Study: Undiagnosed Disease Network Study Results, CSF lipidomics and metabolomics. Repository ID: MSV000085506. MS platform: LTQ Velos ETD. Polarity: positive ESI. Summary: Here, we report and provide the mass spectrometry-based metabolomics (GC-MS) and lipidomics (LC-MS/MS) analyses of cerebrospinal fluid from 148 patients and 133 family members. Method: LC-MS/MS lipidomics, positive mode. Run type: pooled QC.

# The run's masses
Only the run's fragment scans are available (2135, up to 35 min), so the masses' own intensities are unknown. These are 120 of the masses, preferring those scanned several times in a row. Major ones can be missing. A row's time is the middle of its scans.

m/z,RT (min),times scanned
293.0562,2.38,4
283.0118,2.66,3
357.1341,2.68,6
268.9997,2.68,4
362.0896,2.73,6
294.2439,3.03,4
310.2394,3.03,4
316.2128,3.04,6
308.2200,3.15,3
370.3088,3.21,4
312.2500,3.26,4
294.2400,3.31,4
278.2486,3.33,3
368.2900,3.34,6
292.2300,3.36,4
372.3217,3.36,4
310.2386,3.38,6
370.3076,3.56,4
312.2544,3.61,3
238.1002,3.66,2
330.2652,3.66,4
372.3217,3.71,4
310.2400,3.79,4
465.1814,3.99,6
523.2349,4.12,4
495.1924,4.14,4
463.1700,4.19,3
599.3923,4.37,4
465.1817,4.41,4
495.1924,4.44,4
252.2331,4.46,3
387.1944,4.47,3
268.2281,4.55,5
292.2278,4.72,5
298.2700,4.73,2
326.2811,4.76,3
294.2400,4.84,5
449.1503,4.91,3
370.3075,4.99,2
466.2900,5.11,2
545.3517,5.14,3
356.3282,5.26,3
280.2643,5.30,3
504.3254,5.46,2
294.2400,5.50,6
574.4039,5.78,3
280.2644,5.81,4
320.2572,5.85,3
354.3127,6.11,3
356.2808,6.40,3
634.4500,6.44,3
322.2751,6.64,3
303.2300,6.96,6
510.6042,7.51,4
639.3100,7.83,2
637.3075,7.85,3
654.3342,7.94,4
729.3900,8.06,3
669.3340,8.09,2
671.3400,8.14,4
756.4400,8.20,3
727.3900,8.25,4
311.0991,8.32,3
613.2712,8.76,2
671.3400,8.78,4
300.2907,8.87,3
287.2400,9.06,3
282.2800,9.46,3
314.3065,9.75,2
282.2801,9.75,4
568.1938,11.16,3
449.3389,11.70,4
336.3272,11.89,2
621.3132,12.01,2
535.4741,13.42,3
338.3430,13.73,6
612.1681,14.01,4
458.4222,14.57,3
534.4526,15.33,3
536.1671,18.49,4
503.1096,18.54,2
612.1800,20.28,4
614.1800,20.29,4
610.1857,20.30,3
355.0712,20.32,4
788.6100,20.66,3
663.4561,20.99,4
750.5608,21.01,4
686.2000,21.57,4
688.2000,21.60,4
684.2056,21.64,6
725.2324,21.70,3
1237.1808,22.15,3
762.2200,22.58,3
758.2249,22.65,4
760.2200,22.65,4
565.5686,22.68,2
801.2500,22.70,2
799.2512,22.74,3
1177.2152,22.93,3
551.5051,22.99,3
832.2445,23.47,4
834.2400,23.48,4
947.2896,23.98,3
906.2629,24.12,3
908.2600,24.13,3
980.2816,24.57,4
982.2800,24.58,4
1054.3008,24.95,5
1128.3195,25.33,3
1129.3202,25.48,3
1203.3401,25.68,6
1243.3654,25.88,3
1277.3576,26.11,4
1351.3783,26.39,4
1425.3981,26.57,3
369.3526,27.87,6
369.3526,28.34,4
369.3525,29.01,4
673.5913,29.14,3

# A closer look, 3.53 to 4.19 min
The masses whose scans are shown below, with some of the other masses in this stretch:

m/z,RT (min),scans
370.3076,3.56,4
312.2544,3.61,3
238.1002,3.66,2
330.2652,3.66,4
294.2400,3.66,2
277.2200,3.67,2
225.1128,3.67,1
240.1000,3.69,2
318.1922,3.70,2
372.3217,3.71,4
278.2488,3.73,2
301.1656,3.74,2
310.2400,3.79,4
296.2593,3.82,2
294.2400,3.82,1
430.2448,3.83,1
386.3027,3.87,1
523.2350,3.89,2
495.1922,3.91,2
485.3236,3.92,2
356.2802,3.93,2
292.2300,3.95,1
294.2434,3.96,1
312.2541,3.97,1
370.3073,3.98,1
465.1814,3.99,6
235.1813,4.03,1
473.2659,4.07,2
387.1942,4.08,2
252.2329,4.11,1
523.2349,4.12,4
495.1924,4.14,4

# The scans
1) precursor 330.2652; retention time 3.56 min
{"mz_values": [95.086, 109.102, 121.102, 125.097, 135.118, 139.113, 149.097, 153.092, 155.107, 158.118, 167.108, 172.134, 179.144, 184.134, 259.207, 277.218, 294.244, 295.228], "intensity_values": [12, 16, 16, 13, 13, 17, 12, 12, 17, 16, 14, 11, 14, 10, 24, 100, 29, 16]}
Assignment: The ion is C18H36NO4+. Confidence 1.00.
Peaks: 295.228 C18H31O3+ (loss of H2O + NH3); 294.244 C18H32NO2+ (loss of 2 H2O); 277.218 C18H29O2+ (loss of 2 H2O + NH3); 259.207 C18H27O+; 184.134 C10H18NO2+; 179.144 C12H19O+; 172.134 C9H18NO2+; 167.108 C10H15O2+; 158.118 C8H16NO2+; 155.107 C9H15O2+; 153.092 C9H13O2+; 149.097 C10H13O+; 139.113 C9H15O+; 135.118 C10H15+; 125.097 C8H13O+; 121.102 C9H13+; 109.102 C8H13+; 95.086 C7H11+

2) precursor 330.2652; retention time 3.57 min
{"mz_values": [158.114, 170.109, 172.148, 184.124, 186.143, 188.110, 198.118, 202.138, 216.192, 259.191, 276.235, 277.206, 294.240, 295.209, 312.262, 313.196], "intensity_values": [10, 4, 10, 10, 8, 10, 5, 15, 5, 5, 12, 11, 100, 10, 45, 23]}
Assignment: The ion is C18H36NO4+. This scan alone may not settle the call.

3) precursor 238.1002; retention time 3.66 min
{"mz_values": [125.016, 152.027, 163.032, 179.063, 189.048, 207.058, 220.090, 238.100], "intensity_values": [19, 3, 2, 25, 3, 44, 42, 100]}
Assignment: [M+H]+, C13H16ClNO, CNC1(c2ccccc2Cl)CCCCC1=O, Ketamine [level 2].
Peaks: 238.100 C13H17ClNO+ (precursor); 220.090 C13H15ClN+ (loss of H2O); 207.058 C12H12ClO+ (loss of CH5N); 189.048 C12H10Cl+; 179.063 C11H12Cl+ (loss of C2H5NO); 163.032 C10H8Cl+ (loss of C3H9NO); 152.027 C8H7ClN+ (loss of C5H10O); 125.016 C7H6Cl+ chlorobenzyl

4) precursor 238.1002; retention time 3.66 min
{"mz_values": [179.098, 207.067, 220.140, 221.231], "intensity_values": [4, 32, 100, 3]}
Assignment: The ion is C13H17ClNO+. This scan alone may not settle the call. Much of the strong signal is not assigned to this ion.

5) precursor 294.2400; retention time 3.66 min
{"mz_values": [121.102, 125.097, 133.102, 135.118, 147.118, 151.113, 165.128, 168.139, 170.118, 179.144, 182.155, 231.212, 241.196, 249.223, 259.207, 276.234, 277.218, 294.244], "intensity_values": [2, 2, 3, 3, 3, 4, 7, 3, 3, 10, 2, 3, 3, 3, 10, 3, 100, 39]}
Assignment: Best ion formula, uncertain: C18H32NO2+. Confidence 0.80.
Peaks: 294.244 C18H32NO2+ (precursor); 277.218 C18H29O2+ (loss of NH3); 259.207 C18H27O+ (loss of H2O + NH3); 179.144 C12H19O+; 165.128 C11H17O+

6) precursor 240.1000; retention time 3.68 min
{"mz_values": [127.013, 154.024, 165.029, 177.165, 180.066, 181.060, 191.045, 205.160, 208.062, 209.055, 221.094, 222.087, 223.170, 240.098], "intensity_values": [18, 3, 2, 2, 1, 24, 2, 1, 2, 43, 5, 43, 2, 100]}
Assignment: Formula candidates: C10H14N3O4+ 0.58. Top candidate: [M+H]+ of C10H13N3O4. If C10H14N3O4+: fragments: 222.087 C10H12N3O3+, 209.055 C9H9N2O4+, 191.045 C9H7N2O3+, 181.060 C8H9N2O3+, 165.029 C7H5N2O3+, 154.024 C5H4N3O3+, 127.013 C4H3N2O3+.

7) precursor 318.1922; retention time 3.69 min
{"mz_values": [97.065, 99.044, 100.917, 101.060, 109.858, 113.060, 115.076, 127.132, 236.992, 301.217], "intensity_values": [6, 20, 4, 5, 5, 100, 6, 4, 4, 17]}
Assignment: Likely formula C15H24O6 ([M+NH4]+, ion C15H28NO6+). This scan alone may not settle the call. Confidence 0.83.
Peaks: 115.076 C6H11O2+; 113.060 C6H9O2+; 101.060 C5H9O2+; 99.044 C5H7O2+; 97.065 C6H9O+

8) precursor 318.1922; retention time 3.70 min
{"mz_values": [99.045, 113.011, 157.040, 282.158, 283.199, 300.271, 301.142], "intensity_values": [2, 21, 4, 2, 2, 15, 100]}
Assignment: Best ion formula, uncertain: C15H28NO6+. This scan alone may not settle the call. Much of the strong signal is not assigned to this ion.

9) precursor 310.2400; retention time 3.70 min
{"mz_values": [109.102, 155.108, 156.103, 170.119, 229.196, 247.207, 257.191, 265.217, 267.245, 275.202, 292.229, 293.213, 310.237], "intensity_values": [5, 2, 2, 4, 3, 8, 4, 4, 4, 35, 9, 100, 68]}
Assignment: The ion is C18H32NO3+. Confidence 0.99.
Candidates for C18H28O3 [M+NH4]+, with the chance of each: 0.11 FA 18:4+1O, CCC=CCC1C(=O)C=CC1CCCCCCCC(=O)O; 0.89 not listed
Peaks: 310.237 C18H32NO3+ (precursor); 293.213 C18H29O3+ (loss of NH3); 292.229 C18H30NO2+ (loss of H2O); 275.202 C18H27O2+ (loss of H2O + NH3); 265.217 C17H29O2+ (loss of CH3NO); 257.191 C18H25O+ (loss of 2 H2O + NH3); 247.207 C17H27O+ (loss of CH5NO2); 109.102 C8H13+

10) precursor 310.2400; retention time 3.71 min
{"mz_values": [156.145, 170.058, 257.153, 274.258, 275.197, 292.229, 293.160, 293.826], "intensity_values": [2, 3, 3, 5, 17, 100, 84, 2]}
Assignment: The ion is C18H32NO3+. This scan alone may not settle the call.

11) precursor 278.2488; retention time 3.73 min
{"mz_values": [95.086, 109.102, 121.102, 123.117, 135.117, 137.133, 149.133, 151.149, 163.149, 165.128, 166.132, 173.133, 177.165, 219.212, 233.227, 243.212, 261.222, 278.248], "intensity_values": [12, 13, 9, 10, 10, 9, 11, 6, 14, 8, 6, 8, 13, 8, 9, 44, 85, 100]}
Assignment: The ion is C18H32NO+. Confidence 0.98.
Peaks: 278.248 C18H32NO+ (precursor); 261.222 C18H29O+ (loss of NH3); 243.212 C18H27+ (loss of H2O + NH3); 233.227 C17H29+ (loss of CH3NO); 219.212 C16H27+ (loss of C2H5NO); 177.165 C13H21+; 165.128 C11H17O+; 163.149 C12H19+; 151.149 C11H19+; 149.133 C11H17+; 137.133 C10H17+; 135.117 C10H15+; 123.117 C9H15+; 121.102 C9H13+; 109.102 C8H13+; 95.086 C7H11+

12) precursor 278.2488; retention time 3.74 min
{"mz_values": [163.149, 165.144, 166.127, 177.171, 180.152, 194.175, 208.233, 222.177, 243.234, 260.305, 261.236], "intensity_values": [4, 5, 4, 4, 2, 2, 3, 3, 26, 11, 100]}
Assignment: Best ion formula, uncertain: C18H32NO+. This ion alone may not settle the call. Much of the strong signal is not assigned to this ion.

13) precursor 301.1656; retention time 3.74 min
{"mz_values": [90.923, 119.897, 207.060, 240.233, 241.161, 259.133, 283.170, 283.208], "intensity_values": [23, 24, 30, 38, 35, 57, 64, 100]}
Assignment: Best ion formula, uncertain: C15H25O6+. This ion alone may not settle the call.

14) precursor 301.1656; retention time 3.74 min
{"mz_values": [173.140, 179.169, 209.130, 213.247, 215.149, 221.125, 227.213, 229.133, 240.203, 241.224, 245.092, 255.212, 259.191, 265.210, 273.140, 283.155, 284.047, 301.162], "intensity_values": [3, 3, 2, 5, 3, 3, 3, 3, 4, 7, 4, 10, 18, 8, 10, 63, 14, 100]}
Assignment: Formula candidates: C16H21N4O2+ 0.17. Precursor loses H2O to 283.155.

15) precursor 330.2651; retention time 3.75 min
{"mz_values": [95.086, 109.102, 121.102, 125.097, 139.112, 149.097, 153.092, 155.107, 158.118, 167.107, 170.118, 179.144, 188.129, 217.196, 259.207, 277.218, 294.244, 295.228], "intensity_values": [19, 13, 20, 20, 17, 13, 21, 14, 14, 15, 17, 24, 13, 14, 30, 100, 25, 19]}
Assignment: The ion is C18H36NO4+. Confidence 0.96.
Peaks: 295.228 C18H31O3+ (loss of H2O + NH3); 294.244 C18H32NO2+ (loss of 2 H2O); 277.218 C18H29O2+ (loss of 2 H2O + NH3); 259.207 C18H27O+; 217.196 C16H25+; 188.129 C9H18NO3+; 179.144 C12H19O+; 170.118 C9H16NO2+; 167.107 C10H15O2+; 158.118 C8H16NO2+; 155.107 C9H15O2+; 153.092 C9H13O2+; 149.097 C10H13O+; 139.112 C9H15O+; 125.097 C8H13O+; 121.102 C9H13+; 109.102 C8H13+; 95.086 C7H11+

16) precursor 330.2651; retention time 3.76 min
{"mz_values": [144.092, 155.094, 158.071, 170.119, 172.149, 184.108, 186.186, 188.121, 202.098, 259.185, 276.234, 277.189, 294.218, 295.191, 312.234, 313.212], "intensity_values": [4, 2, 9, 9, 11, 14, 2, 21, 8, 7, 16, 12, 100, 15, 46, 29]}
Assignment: The ion is C18H36NO4+. This scan alone may not settle the call.

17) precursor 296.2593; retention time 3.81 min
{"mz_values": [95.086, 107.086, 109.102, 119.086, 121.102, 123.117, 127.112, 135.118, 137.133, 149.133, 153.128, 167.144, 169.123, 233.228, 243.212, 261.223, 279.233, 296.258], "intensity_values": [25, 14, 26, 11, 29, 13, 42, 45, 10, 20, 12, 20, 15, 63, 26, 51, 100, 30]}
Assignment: The ion is C18H34NO2+. Confidence 1.00.
Peaks: 296.258 C18H34NO2+ (precursor); 279.233 C18H31O2+ (loss of NH3); 261.223 C18H29O+ (loss of H2O + NH3); 243.212 C18H27+ (loss of 2 H2O + NH3); 233.228 C17H29+ (loss of CH5NO2); 169.123 C10H17O2+; 167.144 C11H19O+; 153.128 C10H17O+; 149.133 C11H17+; 137.133 C10H17+; 135.118 C10H15+; 127.112 C8H15O+; 123.117 C9H15+; 121.102 C9H13+; 119.086 C9H11+; 109.102 C8H13+; 107.086 C8H11+; 95.086 C7H11+

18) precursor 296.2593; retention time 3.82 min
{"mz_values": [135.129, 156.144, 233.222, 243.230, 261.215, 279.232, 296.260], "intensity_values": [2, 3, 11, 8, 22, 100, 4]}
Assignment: The ion is C18H34NO2+. This scan alone may not settle the call. Confidence 0.98.
Peaks: 296.260 C18H34NO2+ (precursor); 279.232 C18H31O2+ (loss of NH3)

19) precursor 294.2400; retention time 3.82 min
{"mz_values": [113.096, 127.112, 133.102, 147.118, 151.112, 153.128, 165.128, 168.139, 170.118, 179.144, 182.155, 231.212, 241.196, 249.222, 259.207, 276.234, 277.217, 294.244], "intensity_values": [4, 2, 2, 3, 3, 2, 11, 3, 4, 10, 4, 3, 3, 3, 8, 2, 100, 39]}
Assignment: Best ion formula, uncertain: C18H32NO2+. Confidence 0.80.
Peaks: 294.244 C18H32NO2+ (precursor); 277.217 C18H29O2+ (loss of NH3); 259.207 C18H27O+ (loss of H2O + NH3); 179.144 C12H19O+; 170.118 C9H16NO2+; 165.128 C11H17O+

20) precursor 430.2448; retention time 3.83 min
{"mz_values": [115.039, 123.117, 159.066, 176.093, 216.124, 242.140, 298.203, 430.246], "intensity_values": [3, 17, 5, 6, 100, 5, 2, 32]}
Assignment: Likely COC(=O)CCC(=O)OCCN1C(C)(C)CC(OC(=O)CCC(=O)OC)CC1(C)C (C21H35NO8, [M+H]+). Confidence 0.76.
Candidates for C21H35NO8 [M+H]+, with the chance of each: 0.76 COC(=O)CCC(=O)OCCN1C(C)(C)CC(OC(=O)CCC(=O)OC)CC1(C)C; 0.24 not listed
Peaks: 430.246 C21H36NO8+ (precursor); 242.140 C12H20NO4+; 216.124 C10H18NO4+; 176.093 C7H14NO4+; 159.066 C7H11O4+; 123.117 C9H15+

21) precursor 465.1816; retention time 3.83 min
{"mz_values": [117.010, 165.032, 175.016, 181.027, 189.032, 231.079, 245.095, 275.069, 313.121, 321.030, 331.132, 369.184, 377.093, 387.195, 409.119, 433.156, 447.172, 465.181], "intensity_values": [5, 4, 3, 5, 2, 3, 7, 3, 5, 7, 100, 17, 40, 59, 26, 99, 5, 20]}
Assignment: Formula candidates: C27H30O5P+ 0.09. Precursor loses CH4O to 433.156, C4H8 to 409.119.

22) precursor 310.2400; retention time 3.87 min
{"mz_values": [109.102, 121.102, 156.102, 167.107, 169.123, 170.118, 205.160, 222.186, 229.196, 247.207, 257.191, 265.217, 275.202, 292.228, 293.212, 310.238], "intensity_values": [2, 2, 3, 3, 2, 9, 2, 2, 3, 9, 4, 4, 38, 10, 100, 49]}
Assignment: The ion is C18H32NO3+. Confidence 0.99.
Candidates for C18H28O3 [M+NH4]+, with the chance of each: 0.11 FA 18:4+1O, CCC=CCC1C(=O)C=CC1CCCCCCCC(=O)O; 0.89 not listed
Peaks: 310.238 C18H32NO3+ (precursor); 293.212 C18H29O3+ (loss of NH3); 292.228 C18H30NO2+ (loss of H2O); 275.202 C18H27O2+ (loss of H2O + NH3); 257.191 C18H25O+ (loss of 2 H2O + NH3); 247.207 C17H27O+ (loss of CH5NO2); 170.118 C9H16NO2+

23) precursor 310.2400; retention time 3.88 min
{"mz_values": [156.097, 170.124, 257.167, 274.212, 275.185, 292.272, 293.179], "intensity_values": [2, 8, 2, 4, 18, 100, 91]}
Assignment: The ion is C18H32NO3+. This scan alone may not settle the call. Much of the strong signal is not assigned to this ion.

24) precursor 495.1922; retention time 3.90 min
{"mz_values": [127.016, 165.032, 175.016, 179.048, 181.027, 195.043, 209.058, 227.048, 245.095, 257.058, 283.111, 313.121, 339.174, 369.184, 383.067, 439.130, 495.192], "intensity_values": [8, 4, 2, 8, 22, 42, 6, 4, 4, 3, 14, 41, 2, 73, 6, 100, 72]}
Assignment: Formula candidates: C21H37O9P2+ 0.23. Precursor loses C4H8 to 439.130.

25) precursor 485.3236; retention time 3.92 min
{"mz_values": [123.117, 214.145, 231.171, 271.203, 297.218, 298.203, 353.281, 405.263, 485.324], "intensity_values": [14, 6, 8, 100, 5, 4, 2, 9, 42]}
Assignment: Formula candidates: C25H45N2O7+ 0.19. Small ions: 123.117 C9H15+.

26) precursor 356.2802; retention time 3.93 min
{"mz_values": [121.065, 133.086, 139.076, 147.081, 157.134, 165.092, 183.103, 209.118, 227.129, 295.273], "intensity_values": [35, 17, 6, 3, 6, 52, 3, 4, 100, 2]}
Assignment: Tentatively CC(C)(C)CC(C)(C)c1ccc(OCCOCCOCCO)cc1 or a related isomer (C20H34O4, [M+NH4]+). Confidence 0.52. Class: Benzene and substituted derivatives.
Candidates for C20H34O4 [M+NH4]+, with the chance of each: 0.38 CC(C)(C)CC(C)(C)c1ccc(OCCOCCOCCO)cc1; 0.06 CCCCCC(C)(C)c1ccc(OCCOCCOCCO)cc1; 0.56 not listed
Peaks: 227.129 C12H19O4+; 165.092 C10H13O2+; 139.076 C8H11O2+; 121.065 C8H9O+

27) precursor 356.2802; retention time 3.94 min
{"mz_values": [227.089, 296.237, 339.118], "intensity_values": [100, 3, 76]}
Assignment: The ion is C20H38NO4+. This scan alone may not settle the call. Much of the strong signal is not assigned to this ion.

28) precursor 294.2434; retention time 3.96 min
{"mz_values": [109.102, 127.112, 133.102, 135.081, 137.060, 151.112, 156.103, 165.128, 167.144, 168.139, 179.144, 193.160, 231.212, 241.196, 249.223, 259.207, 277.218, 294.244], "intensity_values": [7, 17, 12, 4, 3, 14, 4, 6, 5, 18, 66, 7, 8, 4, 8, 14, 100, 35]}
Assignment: The ion is C18H32NO2+. Confidence 0.99.
Peaks: 294.244 C18H32NO2+ (precursor); 277.218 C18H29O2+ (loss of NH3); 259.207 C18H27O+ (loss of H2O + NH3); 249.223 C17H29O+ (loss of CH3NO); 231.212 C17H27+ (loss of CH5NO2); 193.160 C13H21O+; 179.144 C12H19O+; 168.139 C10H18NO+; 167.144 C11H19O+; 165.128 C11H17O+; 151.112 C10H15O+; 133.102 C10H13+; 127.112 C8H15O+; 109.102 C8H13+

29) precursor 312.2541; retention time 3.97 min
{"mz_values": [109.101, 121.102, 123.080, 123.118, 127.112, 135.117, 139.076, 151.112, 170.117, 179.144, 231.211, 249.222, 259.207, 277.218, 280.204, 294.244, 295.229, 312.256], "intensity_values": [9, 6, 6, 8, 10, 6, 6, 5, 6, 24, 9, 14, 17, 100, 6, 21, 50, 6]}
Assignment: The ion is C18H34NO3+. Confidence 1.00.
Peaks: 312.256 C18H34NO3+ (precursor); 295.229 C18H31O3+ (loss of NH3); 294.244 C18H32NO2+ (loss of H2O); 277.218 C18H29O2+ (loss of H2O + NH3); 259.207 C18H27O+ (loss of 2 H2O + NH3); 249.222 C17H29O+ (loss of CH5NO2); 231.211 C17H27+; 179.144 C12H19O+; 170.117 C9H16NO2+; 151.112 C10H15O+; 139.076 C8H11O2+; 135.117 C10H15+; 127.112 C8H15O+; 123.118 C9H15+; 123.080 C8H11O+; 121.102 C9H13+; 109.101 C8H13+

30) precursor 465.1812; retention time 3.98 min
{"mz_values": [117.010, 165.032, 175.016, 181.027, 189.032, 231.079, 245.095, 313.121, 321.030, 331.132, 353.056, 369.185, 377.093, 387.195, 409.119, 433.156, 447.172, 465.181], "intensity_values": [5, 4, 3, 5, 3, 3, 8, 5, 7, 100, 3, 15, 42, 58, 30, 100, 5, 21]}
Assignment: Precursor loses CH4O to 433.156, C4H8 to 409.119.

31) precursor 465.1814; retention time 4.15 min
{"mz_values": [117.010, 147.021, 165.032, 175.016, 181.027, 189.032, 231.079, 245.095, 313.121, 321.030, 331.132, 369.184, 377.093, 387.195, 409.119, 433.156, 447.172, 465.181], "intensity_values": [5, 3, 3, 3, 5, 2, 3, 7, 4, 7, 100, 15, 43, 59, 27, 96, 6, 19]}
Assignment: Precursor loses CH4O to 433.156, C4H8 to 409.119.

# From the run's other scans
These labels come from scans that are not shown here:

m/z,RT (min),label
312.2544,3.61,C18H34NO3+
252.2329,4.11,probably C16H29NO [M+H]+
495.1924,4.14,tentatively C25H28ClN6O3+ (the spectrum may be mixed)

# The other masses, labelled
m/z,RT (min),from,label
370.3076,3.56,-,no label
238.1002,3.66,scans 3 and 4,"putatively Ketamine, C13H16ClNO [M+H]+"
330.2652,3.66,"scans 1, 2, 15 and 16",C18H36NO4+
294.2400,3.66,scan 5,tentatively C18H32NO2+
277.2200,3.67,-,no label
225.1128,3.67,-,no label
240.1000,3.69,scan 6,no label
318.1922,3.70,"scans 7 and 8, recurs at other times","probably C15H24O6 [M+NH4]+ (perhaps background, or a peak's tail)"
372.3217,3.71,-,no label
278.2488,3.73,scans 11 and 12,C18H32NO+
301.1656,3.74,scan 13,tentatively C15H25O6+
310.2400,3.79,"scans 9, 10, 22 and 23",C18H32NO3+
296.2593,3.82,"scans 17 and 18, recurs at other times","C18H34NO2+ (perhaps background, or a peak's tail)"
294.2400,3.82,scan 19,tentatively C18H32NO2+
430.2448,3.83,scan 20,"likely COC(=O)CCC(=O)OCCN1C(C)(C)CC(OC(=O)CCC(=O)OC)CC1(C)C, C21H35NO8 [M+H]+, usually a lab contaminant"
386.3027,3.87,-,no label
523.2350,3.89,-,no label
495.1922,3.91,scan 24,no label
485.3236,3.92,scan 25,no label
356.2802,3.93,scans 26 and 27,"tentatively CC(C)(C)CC(C)(C)c1ccc(OCCOCCOCCO)cc1 or an isomer, C20H34O4 [M+NH4]+, usually a lab contaminant"
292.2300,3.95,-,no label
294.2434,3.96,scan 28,C18H32NO2+
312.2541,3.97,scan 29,C18H34NO3+
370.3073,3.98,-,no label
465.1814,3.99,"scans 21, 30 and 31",no label
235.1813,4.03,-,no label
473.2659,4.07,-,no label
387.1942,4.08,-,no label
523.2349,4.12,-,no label